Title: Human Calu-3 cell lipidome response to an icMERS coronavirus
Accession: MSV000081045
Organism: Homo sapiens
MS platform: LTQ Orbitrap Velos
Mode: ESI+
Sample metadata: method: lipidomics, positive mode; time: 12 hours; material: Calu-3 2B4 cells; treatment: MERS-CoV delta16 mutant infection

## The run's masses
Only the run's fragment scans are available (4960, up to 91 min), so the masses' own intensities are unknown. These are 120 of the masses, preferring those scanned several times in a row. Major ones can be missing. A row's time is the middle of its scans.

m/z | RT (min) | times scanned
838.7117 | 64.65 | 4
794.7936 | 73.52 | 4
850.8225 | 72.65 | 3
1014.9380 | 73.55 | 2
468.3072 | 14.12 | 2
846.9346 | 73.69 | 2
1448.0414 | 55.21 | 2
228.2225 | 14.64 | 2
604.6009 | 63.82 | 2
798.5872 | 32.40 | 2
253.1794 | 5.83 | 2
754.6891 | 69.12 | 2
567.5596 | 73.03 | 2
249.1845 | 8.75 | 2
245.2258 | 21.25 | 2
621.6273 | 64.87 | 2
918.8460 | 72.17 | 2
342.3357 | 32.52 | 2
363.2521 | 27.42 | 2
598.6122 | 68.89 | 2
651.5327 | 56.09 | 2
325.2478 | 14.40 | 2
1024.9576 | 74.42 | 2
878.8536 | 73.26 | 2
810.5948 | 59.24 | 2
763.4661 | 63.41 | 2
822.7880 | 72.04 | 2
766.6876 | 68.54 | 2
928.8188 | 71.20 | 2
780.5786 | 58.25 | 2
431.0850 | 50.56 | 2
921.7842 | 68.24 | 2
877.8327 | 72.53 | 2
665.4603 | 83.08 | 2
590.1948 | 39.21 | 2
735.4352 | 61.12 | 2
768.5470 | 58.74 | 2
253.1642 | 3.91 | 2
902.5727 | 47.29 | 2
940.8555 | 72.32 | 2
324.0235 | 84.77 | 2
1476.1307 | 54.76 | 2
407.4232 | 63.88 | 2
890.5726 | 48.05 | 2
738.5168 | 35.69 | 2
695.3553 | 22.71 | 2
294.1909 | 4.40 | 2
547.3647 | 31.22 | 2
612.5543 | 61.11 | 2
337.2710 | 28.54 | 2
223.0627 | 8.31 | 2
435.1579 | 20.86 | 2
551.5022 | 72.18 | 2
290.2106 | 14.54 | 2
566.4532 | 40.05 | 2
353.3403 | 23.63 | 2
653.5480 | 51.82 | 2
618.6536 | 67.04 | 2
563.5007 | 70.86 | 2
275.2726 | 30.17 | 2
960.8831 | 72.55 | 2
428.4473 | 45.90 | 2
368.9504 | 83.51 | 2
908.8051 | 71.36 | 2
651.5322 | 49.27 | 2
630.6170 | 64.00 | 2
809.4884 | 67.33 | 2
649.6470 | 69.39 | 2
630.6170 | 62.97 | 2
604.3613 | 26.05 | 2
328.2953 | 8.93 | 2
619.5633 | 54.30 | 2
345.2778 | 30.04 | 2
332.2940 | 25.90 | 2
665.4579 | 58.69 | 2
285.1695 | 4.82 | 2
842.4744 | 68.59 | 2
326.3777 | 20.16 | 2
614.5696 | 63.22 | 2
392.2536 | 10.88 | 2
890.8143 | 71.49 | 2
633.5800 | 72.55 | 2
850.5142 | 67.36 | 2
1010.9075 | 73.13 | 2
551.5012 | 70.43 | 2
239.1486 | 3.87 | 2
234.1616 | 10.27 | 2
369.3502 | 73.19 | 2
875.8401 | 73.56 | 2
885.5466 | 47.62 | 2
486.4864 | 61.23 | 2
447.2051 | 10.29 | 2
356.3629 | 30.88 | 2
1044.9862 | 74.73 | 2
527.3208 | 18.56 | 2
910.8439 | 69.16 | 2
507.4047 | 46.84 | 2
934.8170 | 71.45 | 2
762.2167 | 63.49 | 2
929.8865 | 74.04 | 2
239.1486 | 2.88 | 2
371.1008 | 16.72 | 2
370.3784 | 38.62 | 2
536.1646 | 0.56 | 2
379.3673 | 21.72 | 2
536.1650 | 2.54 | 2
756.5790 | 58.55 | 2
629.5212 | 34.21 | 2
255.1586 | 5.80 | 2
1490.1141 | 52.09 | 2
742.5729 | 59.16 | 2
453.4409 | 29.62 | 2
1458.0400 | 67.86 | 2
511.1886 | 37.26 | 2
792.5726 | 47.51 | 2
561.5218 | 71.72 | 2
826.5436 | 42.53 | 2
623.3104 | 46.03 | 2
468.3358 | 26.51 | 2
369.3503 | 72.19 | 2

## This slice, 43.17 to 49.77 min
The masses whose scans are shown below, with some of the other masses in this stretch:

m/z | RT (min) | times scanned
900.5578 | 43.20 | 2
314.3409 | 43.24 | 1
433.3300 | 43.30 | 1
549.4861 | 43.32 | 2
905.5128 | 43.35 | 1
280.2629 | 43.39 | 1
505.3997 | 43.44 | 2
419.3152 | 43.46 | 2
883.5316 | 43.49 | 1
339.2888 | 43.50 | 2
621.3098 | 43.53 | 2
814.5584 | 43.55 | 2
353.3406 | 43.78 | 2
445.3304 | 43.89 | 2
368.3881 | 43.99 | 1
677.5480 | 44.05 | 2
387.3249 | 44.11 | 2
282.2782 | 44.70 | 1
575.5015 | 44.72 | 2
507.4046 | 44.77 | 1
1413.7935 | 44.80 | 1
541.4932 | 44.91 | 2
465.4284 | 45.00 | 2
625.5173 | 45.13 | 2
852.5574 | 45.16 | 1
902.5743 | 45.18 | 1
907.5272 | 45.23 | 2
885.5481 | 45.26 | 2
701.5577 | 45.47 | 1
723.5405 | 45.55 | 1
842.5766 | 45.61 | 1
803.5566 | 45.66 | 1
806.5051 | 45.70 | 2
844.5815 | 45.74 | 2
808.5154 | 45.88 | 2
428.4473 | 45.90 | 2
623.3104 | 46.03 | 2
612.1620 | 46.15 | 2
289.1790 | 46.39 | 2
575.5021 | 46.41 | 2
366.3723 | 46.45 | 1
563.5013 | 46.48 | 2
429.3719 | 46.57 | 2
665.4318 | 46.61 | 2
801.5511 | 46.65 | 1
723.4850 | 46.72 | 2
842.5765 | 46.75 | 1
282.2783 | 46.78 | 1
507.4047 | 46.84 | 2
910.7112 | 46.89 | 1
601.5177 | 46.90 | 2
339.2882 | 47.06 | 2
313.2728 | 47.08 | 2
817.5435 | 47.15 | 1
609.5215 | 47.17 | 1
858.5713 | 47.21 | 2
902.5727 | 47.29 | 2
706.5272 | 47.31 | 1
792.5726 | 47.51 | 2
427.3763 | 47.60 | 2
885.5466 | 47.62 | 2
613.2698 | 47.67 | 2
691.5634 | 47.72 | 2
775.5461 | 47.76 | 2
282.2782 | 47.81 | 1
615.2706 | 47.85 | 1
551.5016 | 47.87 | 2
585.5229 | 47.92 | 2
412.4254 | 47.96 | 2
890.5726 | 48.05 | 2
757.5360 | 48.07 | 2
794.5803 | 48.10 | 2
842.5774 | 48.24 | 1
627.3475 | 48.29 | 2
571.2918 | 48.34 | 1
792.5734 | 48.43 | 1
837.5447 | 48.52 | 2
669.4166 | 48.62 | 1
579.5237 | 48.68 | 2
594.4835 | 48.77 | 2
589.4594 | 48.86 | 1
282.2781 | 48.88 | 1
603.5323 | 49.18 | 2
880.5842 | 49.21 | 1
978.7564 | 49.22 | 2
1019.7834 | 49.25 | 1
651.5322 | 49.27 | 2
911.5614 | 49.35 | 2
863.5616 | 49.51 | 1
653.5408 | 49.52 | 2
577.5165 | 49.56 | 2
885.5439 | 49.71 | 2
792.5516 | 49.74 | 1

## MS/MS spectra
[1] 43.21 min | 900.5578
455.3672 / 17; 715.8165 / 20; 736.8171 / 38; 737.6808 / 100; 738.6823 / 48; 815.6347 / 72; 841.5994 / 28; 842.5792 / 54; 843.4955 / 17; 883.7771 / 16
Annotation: Best ion formula, uncertain: C47H83NO13P+. This ion alone may not settle the call.

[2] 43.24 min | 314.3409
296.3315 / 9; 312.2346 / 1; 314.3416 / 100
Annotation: Composition C20H44NO+; not identified further. This scan alone may not settle the call. (p = 0.97).
Peaks:
  m/z 296.3315 C20H42N+ (loss of H2O)
  m/z 314.3416 C20H44NO+ precursor
Structure candidates for C20H43NO [M+H]+, most likely first:
  0.13 Paecilaminol, CCC(C)CC(C)CCCCCCCCCCC(O)C(C)N
  0.87 not listed

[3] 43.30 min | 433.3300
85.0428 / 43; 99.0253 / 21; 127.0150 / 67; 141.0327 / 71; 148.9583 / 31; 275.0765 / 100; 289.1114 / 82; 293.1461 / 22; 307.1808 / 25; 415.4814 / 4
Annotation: Best ion formula, uncertain: C27H45O4+. This scan alone may not settle the call. Some main peaks are unassigned, so the spectrum may be mixed.

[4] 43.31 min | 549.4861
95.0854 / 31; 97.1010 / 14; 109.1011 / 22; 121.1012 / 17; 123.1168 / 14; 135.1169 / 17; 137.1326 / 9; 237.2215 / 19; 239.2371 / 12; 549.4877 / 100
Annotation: Likely formula C35H66O5 ([M+H-H2O]+, ion C35H65O4+). (p = 0.92). Class: Glycerolipids.
Peaks:
  m/z 95.0854 C7H11+
  m/z 97.1010 C7H13+
  m/z 109.1011 C8H13+
  m/z 121.1012 C9H13+
  m/z 123.1168 C9H15+
  m/z 135.1169 C10H15+
  m/z 137.1326 C10H17+
  m/z 237.2215 C16H29O+
  m/z 239.2371 C16H31O+
  m/z 549.4877 C35H65O4+ precursor

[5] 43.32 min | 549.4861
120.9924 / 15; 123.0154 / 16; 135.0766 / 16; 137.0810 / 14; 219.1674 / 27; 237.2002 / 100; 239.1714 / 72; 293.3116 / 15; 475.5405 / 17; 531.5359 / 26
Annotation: Composition C35H65O4+; not identified further. This scan alone may not settle the call. Some main peaks are unassigned, so the spectrum may be mixed.

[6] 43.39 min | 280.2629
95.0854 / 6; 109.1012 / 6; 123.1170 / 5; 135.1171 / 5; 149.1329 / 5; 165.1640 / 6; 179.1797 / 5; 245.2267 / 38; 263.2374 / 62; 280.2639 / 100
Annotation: Composition C18H34NO+; not identified further. (p = 1.00). Class: Fatty Acyls.
Peaks:
  m/z 95.0854 C7H11+
  m/z 109.1012 C8H13+
  m/z 123.1170 C9H15+
  m/z 135.1171 C10H15+
  m/z 149.1329 C11H17+
  m/z 165.1640 C12H21+
  m/z 179.1797 C13H23+
  m/z 245.2267 C18H29+ (loss of H2O + NH3)
  m/z 263.2374 C18H31O+ (loss of NH3)
  m/z 280.2639 C18H34NO+ precursor

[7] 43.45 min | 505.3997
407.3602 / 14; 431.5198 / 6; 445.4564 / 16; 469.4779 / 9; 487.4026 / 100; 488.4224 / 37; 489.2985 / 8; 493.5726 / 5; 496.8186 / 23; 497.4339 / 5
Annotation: Best ion formula, uncertain: C30H53N2O4+. This scan alone may not settle the call. Some main peaks are unassigned, so the spectrum may be mixed.

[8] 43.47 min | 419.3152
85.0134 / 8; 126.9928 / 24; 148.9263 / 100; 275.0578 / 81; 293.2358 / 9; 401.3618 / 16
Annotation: Composition C26H43O4+; not identified further. This scan alone may not settle the call. Some main peaks are unassigned, so the spectrum may be mixed.

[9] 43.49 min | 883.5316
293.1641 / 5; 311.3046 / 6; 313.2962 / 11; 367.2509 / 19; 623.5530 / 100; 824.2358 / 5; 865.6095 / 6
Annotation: Likely the lipid PI 38:6 (C47H79O13P, [M+H]+). This scan alone may not settle the call. (p = 0.90)

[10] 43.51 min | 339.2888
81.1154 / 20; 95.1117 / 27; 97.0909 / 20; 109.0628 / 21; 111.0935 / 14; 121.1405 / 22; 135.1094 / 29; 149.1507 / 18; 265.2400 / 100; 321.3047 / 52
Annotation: Composition C21H39O3+; not identified further. This scan alone may not settle the call. Some main peaks are unassigned, so the spectrum may be mixed.

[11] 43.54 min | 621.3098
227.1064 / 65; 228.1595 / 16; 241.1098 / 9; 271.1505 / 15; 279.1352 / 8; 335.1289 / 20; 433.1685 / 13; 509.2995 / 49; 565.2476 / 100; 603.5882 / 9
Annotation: Likely formula C33H50O7P2 ([M+H]+, ion C33H51O7P2+). This scan alone may not settle the call. (p = 0.84).
Peaks:
  m/z 227.1064 C15H15O2+
  m/z 335.1289 C21H19O4+
  m/z 433.1685 C23H31O4P2+
  m/z 565.2476 C29H43O7P2+ (loss of C4H8)
Structure candidates for C33H50O7P2 [M+H]+, most likely first:
  0.29 CC(C)(C)c1ccc(OP2OCC3(CO2)COP(=O)(Oc2ccc(C(C)(C)C)cc2C(C)(C)C)OC3)c(C(C)(C)C)c1
  0.03 CC(C)(C)c1ccc(OP2(=O)OCC3(CO2)COP(=O)(c2ccc(C(C)(C)C)cc2C(C)(C)C)OC3)c(C(C)(C)C)c1 (in silico)
  0.68 not listed

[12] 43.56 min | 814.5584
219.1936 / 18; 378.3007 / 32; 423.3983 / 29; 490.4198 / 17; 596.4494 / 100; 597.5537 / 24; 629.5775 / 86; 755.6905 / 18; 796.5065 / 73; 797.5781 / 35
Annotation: Best ion formula, uncertain: C44H81NO10P+. This scan alone may not settle the call.

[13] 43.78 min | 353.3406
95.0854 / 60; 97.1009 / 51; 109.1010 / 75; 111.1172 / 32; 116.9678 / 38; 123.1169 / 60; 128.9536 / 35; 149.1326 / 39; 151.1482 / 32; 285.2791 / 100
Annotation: Likely formula C23H44O2 ([M+H]+, ion C23H45O2+). (p = 0.74).
Peaks:
  m/z 95.0854 C7H11+
  m/z 97.1009 C7H13+
  m/z 109.1010 C8H13+
  m/z 111.1172 C8H15+
  m/z 123.1169 C9H15+
  m/z 149.1326 C11H17+
  m/z 151.1482 C11H19+
  m/z 285.2791 C18H37O2+ (loss of C5H8)

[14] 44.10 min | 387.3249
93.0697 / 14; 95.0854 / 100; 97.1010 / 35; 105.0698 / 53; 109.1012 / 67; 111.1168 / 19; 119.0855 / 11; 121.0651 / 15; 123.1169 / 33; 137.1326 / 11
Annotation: Composition C26H43O2+; not identified further. (p = 0.99).
Peaks:
  m/z 93.0697 C7H9+
  m/z 95.0854 C7H11+
  m/z 97.1010 C7H13+
  m/z 105.0698 C8H9+
  m/z 109.1012 C8H13+
  m/z 111.1168 C8H15+
  m/z 119.0855 C9H11+
  m/z 121.0651 C8H9O+
  m/z 123.1169 C9H15+
  m/z 137.1326 C10H17+
Structure candidates for C26H42O2 [M+H]+, most likely first:
  0.39 2-phenylethenyl octadecanoate, CCCCCCCCCCCCCCCCCC(=O)OC=Cc1ccccc1
  0.13 1-Phenyl-1,3-eicosanedione, CCCCCCCCCCCCCCCCCC(=O)CC(=O)c1ccccc1
  0.07 (4-ethenylphenyl) octadecanoate, C=Cc1ccc(OC(=O)CCCCCCCCCCCCCCCCC)cc1
  0.41 not listed

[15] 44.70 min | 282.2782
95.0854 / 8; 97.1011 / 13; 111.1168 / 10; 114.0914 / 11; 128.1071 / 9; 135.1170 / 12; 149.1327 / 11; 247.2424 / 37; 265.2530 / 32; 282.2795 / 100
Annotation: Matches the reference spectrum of FA 18:1 amide: C18H35NO, ion [M+H]+. The chain is known only by its carbons and double bonds.
Peaks:
  m/z 95.0854 C7H11+
  m/z 97.1011 C7H13+
  m/z 111.1168 C8H15+
  m/z 114.0914 C6H12NO+
  m/z 128.1071 C7H14NO+
  m/z 135.1170 C10H15+
  m/z 149.1327 C11H17+
  m/z 247.2424 C18H31+ (loss of H2O + NH3)
  m/z 265.2530 C18H33O+ (loss of NH3)
  m/z 282.2795 C18H36NO+ precursor

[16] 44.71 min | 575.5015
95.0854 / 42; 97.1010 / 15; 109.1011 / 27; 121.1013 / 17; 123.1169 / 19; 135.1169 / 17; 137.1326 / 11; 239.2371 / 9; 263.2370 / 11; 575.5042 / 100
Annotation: Composition C37H67O4+; not identified further. (p = 0.99).
Peaks:
  m/z 95.0854 C7H11+
  m/z 97.1010 C7H13+
  m/z 109.1011 C8H13+
  m/z 121.1013 C9H13+
  m/z 123.1169 C9H15+
  m/z 135.1169 C10H15+
  m/z 137.1326 C10H17+
  m/z 239.2371 C16H31O+
  m/z 263.2370 C18H31O+
  m/z 575.5042 C37H67O4+ precursor

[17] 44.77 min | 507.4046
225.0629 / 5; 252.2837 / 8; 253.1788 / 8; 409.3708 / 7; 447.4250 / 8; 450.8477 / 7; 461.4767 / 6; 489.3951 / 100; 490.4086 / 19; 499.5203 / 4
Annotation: Losses from the precursor: H2O to 489.3951. Candidate ion formulas, none certain: C31H55O5+, score 0.57. Top candidate: [M+H]+ of C31H54O5. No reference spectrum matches.

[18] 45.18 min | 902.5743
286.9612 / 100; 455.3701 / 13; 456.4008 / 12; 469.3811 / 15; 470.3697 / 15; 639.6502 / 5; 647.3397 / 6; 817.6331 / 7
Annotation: Composition C47H85NO13P+; not identified further. This ion alone may not settle the call. (p = 0.96).
Peaks:
  m/z 469.3811 C28H54O3P+

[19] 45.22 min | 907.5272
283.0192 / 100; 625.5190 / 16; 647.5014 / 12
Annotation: Likely formula C47H81O13P ([M+Na]+, ion C47H81NaO13P+). (p = 0.98). Class: Glycerophospholipids.
Peaks:
  m/z 283.0192 C6H13NaO9P+

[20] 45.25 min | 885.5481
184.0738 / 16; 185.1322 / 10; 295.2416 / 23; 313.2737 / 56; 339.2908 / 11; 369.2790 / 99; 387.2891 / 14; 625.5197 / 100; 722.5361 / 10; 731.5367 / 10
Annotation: Elutes with scan 19, and together they fit one molecule, C47H81O13P, as [M+Na]+ there and [M+H]+ here. So this ion is probably C47H82O13P+.
Peaks:
  m/z 185.1322 C14H17+
  m/z 295.2416 C22H31+
  m/z 313.2737 C19H37O3+
  m/z 339.2908 C21H39O3+
  m/z 369.2790 C25H37O2+
  m/z 387.2891 C25H39O3+
  m/z 731.5367 C44H76O6P+

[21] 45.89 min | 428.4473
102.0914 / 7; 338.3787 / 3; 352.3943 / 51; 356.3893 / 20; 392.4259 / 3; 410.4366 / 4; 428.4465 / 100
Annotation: Composition C27H58NO2+; not identified further. (p = 0.97).
Peaks:
  m/z 102.0914 C5H12NO+
  m/z 338.3787 C23H48N+ (loss of C4H10O2)
  m/z 352.3943 C24H50N+ (loss of C3H8O2)
  m/z 356.3893 C23H50NO+ (loss of C4H8O)
  m/z 392.4259 C27H54N+ (loss of 2 H2O)
  m/z 410.4366 C27H56NO+ (loss of H2O)
  m/z 428.4465 C27H58NO2+ precursor

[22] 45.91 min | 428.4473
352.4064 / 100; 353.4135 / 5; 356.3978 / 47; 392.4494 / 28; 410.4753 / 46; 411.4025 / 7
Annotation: Composition C27H58NO2+; not identified further. This scan alone may not settle the call.

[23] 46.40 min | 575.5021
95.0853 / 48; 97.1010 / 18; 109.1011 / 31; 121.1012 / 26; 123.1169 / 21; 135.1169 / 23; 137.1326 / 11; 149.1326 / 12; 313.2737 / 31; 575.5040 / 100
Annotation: Composition C37H67O4+; not identified further. (p = 0.99).
Peaks:
  m/z 95.0853 C7H11+
  m/z 97.1010 C7H13+
  m/z 109.1011 C8H13+
  m/z 121.1012 C9H13+
  m/z 123.1169 C9H15+
  m/z 135.1169 C10H15+
  m/z 137.1326 C10H17+
  m/z 149.1326 C11H17+
  m/z 313.2737 C19H37O3+
  m/z 575.5040 C37H67O4+ precursor

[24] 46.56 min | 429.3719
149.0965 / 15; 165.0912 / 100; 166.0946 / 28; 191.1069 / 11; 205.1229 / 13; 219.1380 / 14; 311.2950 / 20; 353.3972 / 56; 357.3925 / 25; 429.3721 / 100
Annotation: Composition C29H49O2+; not identified further. (p = 0.92).
Peaks:
  m/z 149.0965 C10H13O+
  m/z 165.0912 C10H13O2+
  m/z 191.1069 C12H15O2+
  m/z 205.1229 C13H17O2+
  m/z 219.1380 C14H19O2+
  m/z 311.2950 C20H39O2+
  m/z 429.3721 C29H49O2+ precursor

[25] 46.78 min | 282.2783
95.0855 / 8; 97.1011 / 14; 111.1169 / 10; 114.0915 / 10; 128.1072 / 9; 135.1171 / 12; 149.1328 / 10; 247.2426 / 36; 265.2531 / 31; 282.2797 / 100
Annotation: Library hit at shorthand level: FA 18:1 amide | C18H35NO | [M+H]+. The chain is known only by its carbons and double bonds.
Peaks:
  m/z 95.0855 C7H11+
  m/z 97.1011 C7H13+
  m/z 111.1169 C8H15+
  m/z 114.0915 C6H12NO+
  m/z 128.1072 C7H14NO+
  m/z 135.1171 C10H15+
  m/z 149.1328 C11H17+
  m/z 247.2426 C18H31+ (loss of H2O + NH3)
  m/z 265.2531 C18H33O+ (loss of NH3)
  m/z 282.2797 C18H36NO+ precursor

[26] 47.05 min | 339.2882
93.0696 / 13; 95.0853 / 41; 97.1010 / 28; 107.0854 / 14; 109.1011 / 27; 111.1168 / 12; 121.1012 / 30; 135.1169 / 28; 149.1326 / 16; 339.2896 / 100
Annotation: Composition C21H39O3+; not identified further. (p = 1.00).
Peaks:
  m/z 93.0696 C7H9+
  m/z 95.0853 C7H11+
  m/z 97.1010 C7H13+
  m/z 107.0854 C8H11+
  m/z 109.1011 C8H13+
  m/z 111.1168 C8H15+
  m/z 121.1012 C9H13+
  m/z 135.1169 C10H15+
  m/z 149.1326 C11H17+
  m/z 339.2896 C21H39O3+ precursor

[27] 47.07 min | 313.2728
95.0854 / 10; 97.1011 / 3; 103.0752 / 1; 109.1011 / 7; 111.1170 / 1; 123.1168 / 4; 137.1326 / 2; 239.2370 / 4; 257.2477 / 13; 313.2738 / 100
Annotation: Composition C19H37O3+; not identified further. (p = 1.00). Class: Glycerolipids.
Peaks:
  m/z 95.0854 C7H11+
  m/z 97.1011 C7H13+
  m/z 103.0752 C5H11O2+
  m/z 109.1011 C8H13+
  m/z 111.1170 C8H15+
  m/z 123.1168 C9H15+
  m/z 137.1326 C10H17+
  m/z 239.2370 C16H31O+ (loss of C3H6O2)
  m/z 257.2477 C16H33O2+ (loss of C3H4O)
  m/z 313.2738 C19H37O3+ precursor

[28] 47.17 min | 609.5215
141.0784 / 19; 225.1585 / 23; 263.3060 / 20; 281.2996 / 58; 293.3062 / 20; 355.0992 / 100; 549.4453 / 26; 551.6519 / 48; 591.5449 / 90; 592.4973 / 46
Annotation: Losses from the precursor: NH3 to 592.4973. Formula: undetermined. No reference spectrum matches.

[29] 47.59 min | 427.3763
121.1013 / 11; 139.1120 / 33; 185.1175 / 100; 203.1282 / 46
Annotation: Likely formula C26H50O4 ([M+H]+, ion C26H51O4+). (p = 1.00).
Peaks:
  m/z 121.1013 C9H13+
  m/z 139.1120 C9H15O+
  m/z 185.1175 C10H17O3+
  m/z 203.1282 C10H19O4+
Structure candidates for C26H50O4 [M+H]+, most likely first:
  0.22 bis (2ethylhexyl) sebacate, CCCCC(CC)COC(=O)CCCCCCCCC(=O)OCC(CC)CCCC
  0.09 Dioctyl sebacate, CCCCCCCCOC(=O)CCCCCCCCC(=O)OCCCCCCCC
  0.69 not listed

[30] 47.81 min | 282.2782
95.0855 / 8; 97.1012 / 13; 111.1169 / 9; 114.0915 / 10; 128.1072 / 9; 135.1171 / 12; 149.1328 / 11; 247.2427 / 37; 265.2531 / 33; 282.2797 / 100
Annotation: [M+H]+ of FA 18:1 amide, C18H35NO; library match, given at the level the spectrum supports.
Peaks:
  m/z 95.0855 C7H11+
  m/z 97.1012 C7H13+
  m/z 111.1169 C8H15+
  m/z 114.0915 C6H12NO+
  m/z 128.1072 C7H14NO+
  m/z 135.1171 C10H15+
  m/z 149.1328 C11H17+
  m/z 247.2427 C18H31+ (loss of H2O + NH3)
  m/z 265.2531 C18H33O+ (loss of NH3)
  m/z 282.2797 C18H36NO+ precursor

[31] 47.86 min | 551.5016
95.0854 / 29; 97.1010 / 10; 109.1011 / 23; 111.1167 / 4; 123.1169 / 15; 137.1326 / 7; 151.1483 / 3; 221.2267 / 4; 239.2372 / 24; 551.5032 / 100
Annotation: Composition C35H67O4+; not identified further. (p = 1.00). Class: Glycerolipids.
Peaks:
  m/z 95.0854 C7H11+
  m/z 97.1010 C7H13+
  m/z 109.1011 C8H13+
  m/z 111.1167 C8H15+
  m/z 123.1169 C9H15+
  m/z 137.1326 C10H17+
  m/z 151.1483 C11H19+
  m/z 221.2267 C16H29+
  m/z 239.2372 C16H31O+
  m/z 551.5032 C35H67O4+ precursor

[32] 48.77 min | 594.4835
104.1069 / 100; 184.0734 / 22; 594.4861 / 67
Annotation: Composition C32H69NO6P+; not identified further. (p = 1.00). Class: Glycerophospholipids.
Peaks:
  m/z 104.1069 C5H14NO+
  m/z 184.0734 C5H15NO4P+
  m/z 594.4861 C32H69NO6P+ precursor

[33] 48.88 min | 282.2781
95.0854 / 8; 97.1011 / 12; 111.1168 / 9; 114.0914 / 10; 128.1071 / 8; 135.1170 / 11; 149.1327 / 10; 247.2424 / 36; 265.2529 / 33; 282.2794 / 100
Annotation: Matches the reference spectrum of FA 18:1 amide: C18H35NO, ion [M+H]+. Double-bond position and branching are not determined.
Peaks:
  m/z 95.0854 C7H11+
  m/z 97.1011 C7H13+
  m/z 111.1168 C8H15+
  m/z 114.0914 C6H12NO+
  m/z 128.1071 C7H14NO+
  m/z 135.1170 C10H15+
  m/z 149.1327 C11H17+
  m/z 247.2424 C18H31+ (loss of H2O + NH3)
  m/z 265.2529 C18H33O+ (loss of NH3)
  m/z 282.2794 C18H36NO+ precursor

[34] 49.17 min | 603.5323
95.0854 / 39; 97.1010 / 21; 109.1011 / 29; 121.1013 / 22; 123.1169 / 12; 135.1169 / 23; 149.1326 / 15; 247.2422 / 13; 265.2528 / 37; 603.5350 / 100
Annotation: Likely formula C39H72O5 ([M+H-H2O]+, ion C39H71O4+). (p = 0.96). Class: Glycerolipids.
Peaks:
  m/z 95.0854 C7H11+
  m/z 97.1010 C7H13+
  m/z 109.1011 C8H13+
  m/z 121.1013 C9H13+
  m/z 123.1169 C9H15+
  m/z 135.1169 C10H15+
  m/z 149.1326 C11H17+
  m/z 247.2422 C18H31+
  m/z 265.2528 C18H33O+
  m/z 603.5350 C39H71O4+ precursor

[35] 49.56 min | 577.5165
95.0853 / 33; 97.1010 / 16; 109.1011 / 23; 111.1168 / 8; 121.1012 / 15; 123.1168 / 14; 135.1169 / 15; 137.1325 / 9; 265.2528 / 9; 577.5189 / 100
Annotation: Composition C37H69O4+; not identified further. (p = 1.00). Class: Glycerolipids.
Peaks:
  m/z 95.0853 C7H11+
  m/z 97.1010 C7H13+
  m/z 109.1011 C8H13+
  m/z 111.1168 C8H15+
  m/z 121.1012 C9H13+
  m/z 123.1168 C9H15+
  m/z 135.1169 C10H15+
  m/z 137.1325 C10H17+
  m/z 265.2528 C18H33O+
  m/z 577.5189 C37H69O4+ precursor

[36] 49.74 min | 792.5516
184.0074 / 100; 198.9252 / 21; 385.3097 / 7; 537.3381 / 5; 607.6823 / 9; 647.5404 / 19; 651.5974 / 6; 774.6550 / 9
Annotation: Best ion formula, uncertain: C45H79NO8P+. (p = 0.58).
Peaks:
  m/z 385.3097 C26H41O2+

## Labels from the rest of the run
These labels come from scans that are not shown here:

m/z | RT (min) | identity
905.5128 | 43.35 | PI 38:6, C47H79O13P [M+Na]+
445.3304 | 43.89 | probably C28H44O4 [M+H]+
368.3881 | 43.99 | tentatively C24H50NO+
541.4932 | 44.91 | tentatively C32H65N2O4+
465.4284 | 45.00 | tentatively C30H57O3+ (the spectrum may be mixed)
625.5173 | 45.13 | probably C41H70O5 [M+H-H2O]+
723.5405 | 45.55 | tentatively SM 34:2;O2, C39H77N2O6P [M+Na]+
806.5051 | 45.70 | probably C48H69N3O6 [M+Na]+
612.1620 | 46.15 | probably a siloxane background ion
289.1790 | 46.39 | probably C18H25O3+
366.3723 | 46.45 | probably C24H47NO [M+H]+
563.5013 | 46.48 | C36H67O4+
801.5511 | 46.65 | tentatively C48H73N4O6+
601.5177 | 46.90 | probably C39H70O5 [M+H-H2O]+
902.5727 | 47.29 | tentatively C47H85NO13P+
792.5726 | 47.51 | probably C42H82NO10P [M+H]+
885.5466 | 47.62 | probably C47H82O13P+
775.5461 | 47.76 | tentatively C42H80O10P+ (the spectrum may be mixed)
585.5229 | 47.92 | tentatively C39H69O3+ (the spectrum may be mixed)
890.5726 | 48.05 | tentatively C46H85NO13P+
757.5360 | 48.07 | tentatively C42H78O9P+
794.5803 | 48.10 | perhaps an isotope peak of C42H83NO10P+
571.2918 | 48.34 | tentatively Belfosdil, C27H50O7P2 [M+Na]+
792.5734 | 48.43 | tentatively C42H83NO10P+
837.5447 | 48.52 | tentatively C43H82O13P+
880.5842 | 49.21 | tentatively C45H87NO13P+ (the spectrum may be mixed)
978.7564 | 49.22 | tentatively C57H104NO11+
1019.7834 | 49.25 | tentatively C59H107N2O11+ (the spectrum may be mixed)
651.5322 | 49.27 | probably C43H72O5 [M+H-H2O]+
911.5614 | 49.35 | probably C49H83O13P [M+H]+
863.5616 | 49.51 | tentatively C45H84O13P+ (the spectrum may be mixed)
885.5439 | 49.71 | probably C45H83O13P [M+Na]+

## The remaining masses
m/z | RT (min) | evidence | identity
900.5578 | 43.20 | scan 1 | tentatively C47H83NO13P+
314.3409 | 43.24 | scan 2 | probably C20H44NO+
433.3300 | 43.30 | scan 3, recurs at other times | tentatively C27H45O4+ (the spectrum may be mixed) (perhaps background, or a peak's tail)
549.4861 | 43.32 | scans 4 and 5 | probably C35H66O5 [M+H-H2O]+
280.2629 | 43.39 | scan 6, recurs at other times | C18H34NO+ (perhaps background, or a peak's tail)
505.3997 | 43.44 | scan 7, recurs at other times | tentatively C30H53N2O4+ (the spectrum may be mixed) (perhaps background, or a peak's tail)
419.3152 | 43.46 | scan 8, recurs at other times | probably C26H43O4+ (the spectrum may be mixed) (perhaps background, or a peak's tail)
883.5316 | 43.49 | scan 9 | likely PI 38:6, C47H79O13P [M+H]+
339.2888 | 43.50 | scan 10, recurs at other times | probably C21H39O3+ (the spectrum may be mixed) (perhaps background, or a peak's tail)
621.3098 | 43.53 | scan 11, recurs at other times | probably C33H50O7P2 [M+H]+ (perhaps background, or a peak's tail)
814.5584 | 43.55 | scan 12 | tentatively C44H81NO10P+
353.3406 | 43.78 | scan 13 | probably C23H44O2 [M+H]+
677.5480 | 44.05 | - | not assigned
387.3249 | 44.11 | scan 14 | C26H43O2+
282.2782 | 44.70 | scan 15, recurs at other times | putatively FA 18:1 amide, C18H35NO [M+H]+, usually a lab contaminant (perhaps background, or a peak's tail)
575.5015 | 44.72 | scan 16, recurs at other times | C37H67O4+ (perhaps background, or a peak's tail)
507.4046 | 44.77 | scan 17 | not assigned
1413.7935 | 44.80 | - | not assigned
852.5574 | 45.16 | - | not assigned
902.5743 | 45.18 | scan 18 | probably C47H85NO13P+
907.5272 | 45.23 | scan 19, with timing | probably [M+Na]+ of the molecule that gives 885.5481 (C47H81O13P)
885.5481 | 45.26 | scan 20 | probably C47H81O13P [M+H]+
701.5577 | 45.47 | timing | probably [M+H]+ of the molecule that gives 723.5405 (tentatively SM 34:2;O2)
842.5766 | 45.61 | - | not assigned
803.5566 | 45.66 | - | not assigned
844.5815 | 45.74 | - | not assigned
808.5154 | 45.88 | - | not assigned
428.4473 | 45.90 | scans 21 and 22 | C27H58NO2+
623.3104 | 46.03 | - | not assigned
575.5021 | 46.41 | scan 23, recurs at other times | C37H67O4+ (perhaps background, or a peak's tail)
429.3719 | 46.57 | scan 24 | C29H49O2+
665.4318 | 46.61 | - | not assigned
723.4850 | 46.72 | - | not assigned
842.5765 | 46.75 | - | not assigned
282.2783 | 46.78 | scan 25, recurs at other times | putatively FA 18:1 amide, C18H35NO [M+H]+, usually a lab contaminant (perhaps background, or a peak's tail)
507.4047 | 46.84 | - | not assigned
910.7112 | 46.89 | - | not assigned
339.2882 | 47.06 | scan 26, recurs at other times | C21H39O3+ (perhaps background, or a peak's tail)
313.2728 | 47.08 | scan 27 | C19H37O3+
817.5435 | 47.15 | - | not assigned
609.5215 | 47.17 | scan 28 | not assigned
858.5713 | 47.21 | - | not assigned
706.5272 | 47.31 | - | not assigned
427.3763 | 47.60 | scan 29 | probably C26H50O4 [M+H]+
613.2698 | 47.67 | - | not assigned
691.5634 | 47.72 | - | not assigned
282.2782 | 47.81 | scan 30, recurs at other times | putatively FA 18:1 amide, C18H35NO [M+H]+, usually a lab contaminant (perhaps background, or a peak's tail)
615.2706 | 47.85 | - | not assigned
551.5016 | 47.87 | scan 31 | C35H67O4+
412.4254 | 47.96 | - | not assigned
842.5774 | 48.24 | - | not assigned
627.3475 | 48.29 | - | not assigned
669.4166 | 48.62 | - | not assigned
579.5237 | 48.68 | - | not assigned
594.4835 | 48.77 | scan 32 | C32H69NO6P+
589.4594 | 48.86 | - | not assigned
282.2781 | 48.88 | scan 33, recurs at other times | putatively FA 18:1 amide, C18H35NO [M+H]+, usually a lab contaminant (perhaps background, or a peak's tail)
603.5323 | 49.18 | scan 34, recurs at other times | probably C39H72O5 [M+H-H2O]+ (perhaps background, or a peak's tail)
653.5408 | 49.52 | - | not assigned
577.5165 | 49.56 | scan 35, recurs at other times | C37H69O4+ (perhaps background, or a peak's tail)
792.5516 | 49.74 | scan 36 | tentatively C45H79NO8P+

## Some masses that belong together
- At 45.26 min, 2 masses probably come from one molecule, C47H81O13P: 885.5481 [M+H]+ and 907.5272 [M+Na]+.
- At 45.55 min, 2 masses probably come from one molecule, tentatively SM 34:2;O2 (C39H77N2O6P): 723.5405 [M+Na]+ and 701.5577 [M+H]+.